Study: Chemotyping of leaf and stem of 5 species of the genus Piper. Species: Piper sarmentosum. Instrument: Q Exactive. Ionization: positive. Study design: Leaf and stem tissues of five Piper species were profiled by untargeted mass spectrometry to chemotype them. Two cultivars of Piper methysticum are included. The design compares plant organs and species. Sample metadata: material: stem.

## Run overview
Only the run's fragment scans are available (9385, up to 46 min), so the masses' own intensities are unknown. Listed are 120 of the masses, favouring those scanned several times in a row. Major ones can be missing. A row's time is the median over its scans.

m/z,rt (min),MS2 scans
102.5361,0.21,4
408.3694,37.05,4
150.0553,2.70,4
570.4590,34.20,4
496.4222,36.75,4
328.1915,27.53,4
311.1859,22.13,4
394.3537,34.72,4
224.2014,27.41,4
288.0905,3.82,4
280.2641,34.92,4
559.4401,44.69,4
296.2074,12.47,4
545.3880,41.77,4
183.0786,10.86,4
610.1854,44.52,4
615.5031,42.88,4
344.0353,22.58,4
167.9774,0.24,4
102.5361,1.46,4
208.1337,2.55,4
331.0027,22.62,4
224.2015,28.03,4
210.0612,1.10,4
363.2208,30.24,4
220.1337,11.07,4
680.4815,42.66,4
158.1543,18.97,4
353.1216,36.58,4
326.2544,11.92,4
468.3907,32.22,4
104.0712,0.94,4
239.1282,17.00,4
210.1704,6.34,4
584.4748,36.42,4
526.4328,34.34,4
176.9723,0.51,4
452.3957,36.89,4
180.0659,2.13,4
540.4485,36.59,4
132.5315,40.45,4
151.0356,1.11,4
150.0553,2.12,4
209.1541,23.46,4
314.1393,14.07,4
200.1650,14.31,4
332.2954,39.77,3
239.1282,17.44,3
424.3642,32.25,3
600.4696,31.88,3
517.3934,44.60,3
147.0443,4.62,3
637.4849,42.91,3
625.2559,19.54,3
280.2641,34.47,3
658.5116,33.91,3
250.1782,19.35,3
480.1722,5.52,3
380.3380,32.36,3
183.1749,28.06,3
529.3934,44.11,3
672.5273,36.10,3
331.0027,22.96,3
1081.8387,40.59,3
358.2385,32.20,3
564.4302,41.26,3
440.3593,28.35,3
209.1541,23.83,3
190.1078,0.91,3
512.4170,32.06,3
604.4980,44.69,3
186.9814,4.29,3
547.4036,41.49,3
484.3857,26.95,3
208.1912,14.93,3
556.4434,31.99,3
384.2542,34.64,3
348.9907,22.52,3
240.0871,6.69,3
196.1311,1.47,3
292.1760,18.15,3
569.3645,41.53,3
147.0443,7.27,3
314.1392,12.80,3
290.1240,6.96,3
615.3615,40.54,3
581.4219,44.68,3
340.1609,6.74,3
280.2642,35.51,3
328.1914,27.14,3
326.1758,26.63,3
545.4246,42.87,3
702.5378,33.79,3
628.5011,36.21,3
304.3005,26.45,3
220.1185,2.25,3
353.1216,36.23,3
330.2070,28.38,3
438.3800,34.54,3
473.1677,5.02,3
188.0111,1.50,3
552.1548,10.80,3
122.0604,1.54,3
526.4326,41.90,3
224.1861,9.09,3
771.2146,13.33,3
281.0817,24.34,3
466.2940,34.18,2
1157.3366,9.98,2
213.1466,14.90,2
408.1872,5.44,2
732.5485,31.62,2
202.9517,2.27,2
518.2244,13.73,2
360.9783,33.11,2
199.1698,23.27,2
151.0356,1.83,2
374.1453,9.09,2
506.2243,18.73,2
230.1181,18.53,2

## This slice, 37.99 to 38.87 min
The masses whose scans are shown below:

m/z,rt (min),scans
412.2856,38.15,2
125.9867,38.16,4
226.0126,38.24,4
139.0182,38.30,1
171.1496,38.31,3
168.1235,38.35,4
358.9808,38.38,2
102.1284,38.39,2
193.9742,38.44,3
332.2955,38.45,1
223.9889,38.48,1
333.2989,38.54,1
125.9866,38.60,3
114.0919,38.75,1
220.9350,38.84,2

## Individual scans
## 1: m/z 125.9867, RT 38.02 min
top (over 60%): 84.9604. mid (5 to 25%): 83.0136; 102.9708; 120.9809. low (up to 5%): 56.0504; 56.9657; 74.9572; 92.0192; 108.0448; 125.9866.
Probably not a sample metabolite as such: calcium adduct ion, CaC3H4NO2+. Confidence 0.65.

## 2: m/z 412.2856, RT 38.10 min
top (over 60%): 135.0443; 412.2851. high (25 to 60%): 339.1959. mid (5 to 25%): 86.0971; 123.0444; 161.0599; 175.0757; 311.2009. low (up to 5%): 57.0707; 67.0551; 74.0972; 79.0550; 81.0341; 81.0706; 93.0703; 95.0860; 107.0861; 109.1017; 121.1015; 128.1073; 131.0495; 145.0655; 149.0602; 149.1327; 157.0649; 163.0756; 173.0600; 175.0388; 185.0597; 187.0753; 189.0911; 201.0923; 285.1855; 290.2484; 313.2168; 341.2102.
Brachystamide b, C26H37NO3, [M+H]+, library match (level 2). SMILES CC(C)CNC(=O)C=CC=CCCCCCCCCC=Cc1ccc2c(c1)OCO2 Branching and double-bond position are not determined by this spectrum. Belongs to Organoheterocyclic compounds > Benzodioxoles.
Annotated peaks: 412.2851 precursor | 339.1959 C22H27O3+ | 311.2009 C21H27O2+ | 290.2484 C19H32NO+ | 201.0923 C13H13O2+ | 189.0911 C12H13O2+ | 187.0753 C12H11O2+ | 185.0597 C12H9O2+ | 175.0757 C11H11O2+ | 173.0600 C11H9O2+ | 163.0756 C10H11O2+ | 161.0599 C10H9O2+ | 157.0649 C11H9O+ | 149.0602 C9H9O2+ | 145.0655 C10H9O+ | 135.0443 C8H7O2+ | 131.0495 C9H7O+ | 128.1073 C7H14NO+ | 123.0444 C7H7O2+ | 121.1015 C9H13+ | 109.1017 C8H13+ | 107.0861 C8H11+ | 95.0860 C7H11+ | 93.0703 C7H9+ | 86.0971 C5H12N+ | 81.0706 C6H9+ | 81.0341 C5H5O+ | 79.0550 C6H7+ | 74.0972 C4H12N+ | 67.0551 C5H7+ | 57.0707 C4H9+

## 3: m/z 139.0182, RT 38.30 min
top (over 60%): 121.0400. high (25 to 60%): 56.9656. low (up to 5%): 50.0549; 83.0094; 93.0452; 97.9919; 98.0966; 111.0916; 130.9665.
Probably not a sample metabolite as such: calcium adduct ion, CaC4H7N2O+. A better scan would help confirm this. Confidence 0.90.

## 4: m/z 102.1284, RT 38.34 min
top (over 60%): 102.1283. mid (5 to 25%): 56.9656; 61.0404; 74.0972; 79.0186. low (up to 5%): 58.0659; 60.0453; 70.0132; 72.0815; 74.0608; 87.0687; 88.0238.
Tentative composition C6H16N+.

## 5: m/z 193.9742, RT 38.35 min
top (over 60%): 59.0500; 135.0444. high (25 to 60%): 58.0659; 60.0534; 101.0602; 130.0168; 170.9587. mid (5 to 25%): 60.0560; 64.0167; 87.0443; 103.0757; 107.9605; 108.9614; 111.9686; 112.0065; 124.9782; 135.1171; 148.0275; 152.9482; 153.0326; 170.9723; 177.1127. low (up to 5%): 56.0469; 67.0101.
Formula: undetermined. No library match.

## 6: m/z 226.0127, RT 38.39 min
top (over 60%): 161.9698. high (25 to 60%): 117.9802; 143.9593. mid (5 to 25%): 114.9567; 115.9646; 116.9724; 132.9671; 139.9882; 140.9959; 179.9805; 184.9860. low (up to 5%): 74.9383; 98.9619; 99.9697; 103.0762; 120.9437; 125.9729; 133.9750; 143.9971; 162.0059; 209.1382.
Reads as inorganic or metal-containing ion. Confidence 0.80.

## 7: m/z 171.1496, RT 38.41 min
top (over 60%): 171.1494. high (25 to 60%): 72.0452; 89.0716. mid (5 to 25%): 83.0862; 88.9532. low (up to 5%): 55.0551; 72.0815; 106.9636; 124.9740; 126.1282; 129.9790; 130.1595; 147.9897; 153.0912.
Tentatively 3-Cyclohexyl-1,1-dimethylurea, CN(C)C(=O)NC1CCCCC1 (C9H18N2O, [M+H]+). Confidence 0.55.
Annotated peaks: 171.1494 precursor | 89.0716 C3H9N2O+ | 83.0862 C6H11+ | 72.0815 C4H10N+ | 72.0452 C3H6NO+
Ranked candidates for C9H18N2O [M+H]+: 3-Cyclohexyl-1,1-dimethylurea, CN(C)C(=O)NC1CCCCC1 (55%) | not listed (45%)

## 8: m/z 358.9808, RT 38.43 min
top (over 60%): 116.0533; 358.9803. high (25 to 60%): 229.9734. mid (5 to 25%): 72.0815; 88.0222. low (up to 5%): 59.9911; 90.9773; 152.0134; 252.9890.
Probably not a sample metabolite as such: aluminium adduct ion, AlC15H8O7S+. Confidence 0.62.

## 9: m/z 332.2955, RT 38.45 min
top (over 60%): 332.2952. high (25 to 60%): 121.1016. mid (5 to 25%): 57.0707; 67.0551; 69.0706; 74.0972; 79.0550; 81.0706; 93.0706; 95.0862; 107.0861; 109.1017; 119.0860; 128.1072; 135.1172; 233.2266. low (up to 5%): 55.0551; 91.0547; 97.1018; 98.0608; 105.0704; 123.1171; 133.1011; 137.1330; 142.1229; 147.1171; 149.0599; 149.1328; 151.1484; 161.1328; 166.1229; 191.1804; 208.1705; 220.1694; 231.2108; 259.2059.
A weak lead: FA 18:4 amide of isobutylamine, C22H37NO, [M+H]+. Confidence 0.73.
Annotated peaks: 332.2952 precursor | 259.2059 C18H27O+ | 233.2266 C17H29+ | 231.2108 C17H27+ | 220.1694 C14H22NO+ | 208.1705 C13H22NO+ | 191.1804 C14H23+ | 166.1229 C10H16NO+ | 161.1328 C12H17+ | 151.1484 C11H19+ | 149.1328 C11H17+ | 147.1171 C11H15+ | 142.1229 C8H16NO+ | 137.1330 C10H17+ | 135.1172 C10H15+ | 133.1011 C10H13+ | 128.1072 C7H14NO+ | 123.1171 C9H15+ | 121.1016 C9H13+ | 119.0860 C9H11+ | 109.1017 C8H13+ | 107.0861 C8H11+ | 105.0704 C8H9+ | 98.0608 C5H8NO+ | 97.1018 C7H13+ | 95.0862 C7H11+ | 93.0706 C7H9+ | 91.0547 C7H7+ | 81.0706 C6H9+ | 79.0550 C6H7+ | 74.0972 C4H12N+ | 69.0706 C5H9+ | 67.0551 C5H7+ | 57.0707 C4H9+ | 55.0551 C4H7+

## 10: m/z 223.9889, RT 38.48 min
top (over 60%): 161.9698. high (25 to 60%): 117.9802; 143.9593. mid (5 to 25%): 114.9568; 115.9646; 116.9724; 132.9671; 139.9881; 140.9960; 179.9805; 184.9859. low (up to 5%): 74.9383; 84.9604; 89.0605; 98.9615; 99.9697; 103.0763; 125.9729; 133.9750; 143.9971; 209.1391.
Reads as inorganic or metal-containing ion. Confidence 0.80.

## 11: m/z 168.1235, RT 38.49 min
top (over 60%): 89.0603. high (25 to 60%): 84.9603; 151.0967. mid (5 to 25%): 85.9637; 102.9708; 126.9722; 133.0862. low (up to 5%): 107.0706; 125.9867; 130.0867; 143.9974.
Tentatively Triethylene glycol, OCCOCCOCCO or a related isomer (C6H14O4, [M+NH4]+). Confidence 0.53. Class: Organooxygen compounds.
Annotated peaks: 151.0967 C6H15O4+ | 133.0862 C6H13O3+ | 107.0706 C4H11O3+ | 89.0603 C4H9O2+
Ranked candidates for C6H14O4 [M+NH4]+: Triethylene glycol, OCCOCCOCCO (49%) | not listed (51%)

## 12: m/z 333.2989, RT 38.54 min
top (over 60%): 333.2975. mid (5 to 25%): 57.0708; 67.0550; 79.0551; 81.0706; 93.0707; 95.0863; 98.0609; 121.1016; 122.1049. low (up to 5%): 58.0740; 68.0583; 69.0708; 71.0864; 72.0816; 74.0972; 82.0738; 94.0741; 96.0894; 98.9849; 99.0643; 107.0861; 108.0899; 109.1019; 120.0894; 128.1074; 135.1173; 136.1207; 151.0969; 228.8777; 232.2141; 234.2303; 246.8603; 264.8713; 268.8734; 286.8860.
By mass alone: 151.0969 C6H15O4+, 128.1074 C7H14NO+, 121.1016 C9H13+, 107.0861 C8H11+. Formula: undetermined. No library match.

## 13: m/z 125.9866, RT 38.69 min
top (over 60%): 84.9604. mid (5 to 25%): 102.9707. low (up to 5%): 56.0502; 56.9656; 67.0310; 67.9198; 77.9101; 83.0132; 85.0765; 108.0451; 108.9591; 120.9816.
Probably not a sample metabolite as such: calcium adduct ion, CaC3H4NO2+. Confidence 0.65.

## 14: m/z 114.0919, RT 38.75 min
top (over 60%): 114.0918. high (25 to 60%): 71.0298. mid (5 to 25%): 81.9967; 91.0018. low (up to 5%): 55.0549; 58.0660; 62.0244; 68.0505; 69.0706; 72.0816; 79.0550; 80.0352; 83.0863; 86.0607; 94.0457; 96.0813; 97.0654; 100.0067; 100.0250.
Tentative composition C6H12NO+.

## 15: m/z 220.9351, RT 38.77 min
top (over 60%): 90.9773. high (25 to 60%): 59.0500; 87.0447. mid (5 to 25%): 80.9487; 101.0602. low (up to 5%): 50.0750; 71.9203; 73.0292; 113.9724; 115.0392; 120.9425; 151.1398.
Formula: undetermined. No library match.

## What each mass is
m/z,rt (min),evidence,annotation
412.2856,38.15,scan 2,"putatively Brachystamide b or an isomer, C26H37NO3 [M+H]+"
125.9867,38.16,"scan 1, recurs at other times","probably a calcium adduct ion (perhaps background, or a peak's tail)"
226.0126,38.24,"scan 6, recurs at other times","probably an inorganic or metal-containing ion (perhaps background, or a peak's tail)"
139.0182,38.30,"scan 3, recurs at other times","probably a calcium adduct ion (perhaps background, or a peak's tail)"
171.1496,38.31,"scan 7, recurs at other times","tentatively 3-Cyclohexyl-1,1-dimethylurea, C9H18N2O [M+H]+ (perhaps background, or a peak's tail)"
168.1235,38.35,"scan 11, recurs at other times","tentatively Triethylene glycol or an isomer, C6H14O4 [M+NH4]+, usually a lab contaminant (perhaps background, or a peak's tail)"
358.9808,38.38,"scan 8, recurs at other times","probably an aluminium adduct ion (perhaps background, or a peak's tail)"
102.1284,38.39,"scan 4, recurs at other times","tentatively C6H16N+ (perhaps background, or a peak's tail)"
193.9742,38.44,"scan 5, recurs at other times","no label (perhaps background, or a peak's tail)"
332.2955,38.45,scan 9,"tentatively FA 18:4 amide of isobutylamine, C22H37NO [M+H]+"
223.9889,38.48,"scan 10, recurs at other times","probably an inorganic or metal-containing ion (perhaps background, or a peak's tail)"
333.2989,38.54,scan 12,no label
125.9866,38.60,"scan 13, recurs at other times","probably a calcium adduct ion (perhaps background, or a peak's tail)"
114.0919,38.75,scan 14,tentatively C6H12NO+
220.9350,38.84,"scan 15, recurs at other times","no label (perhaps background, or a peak's tail)"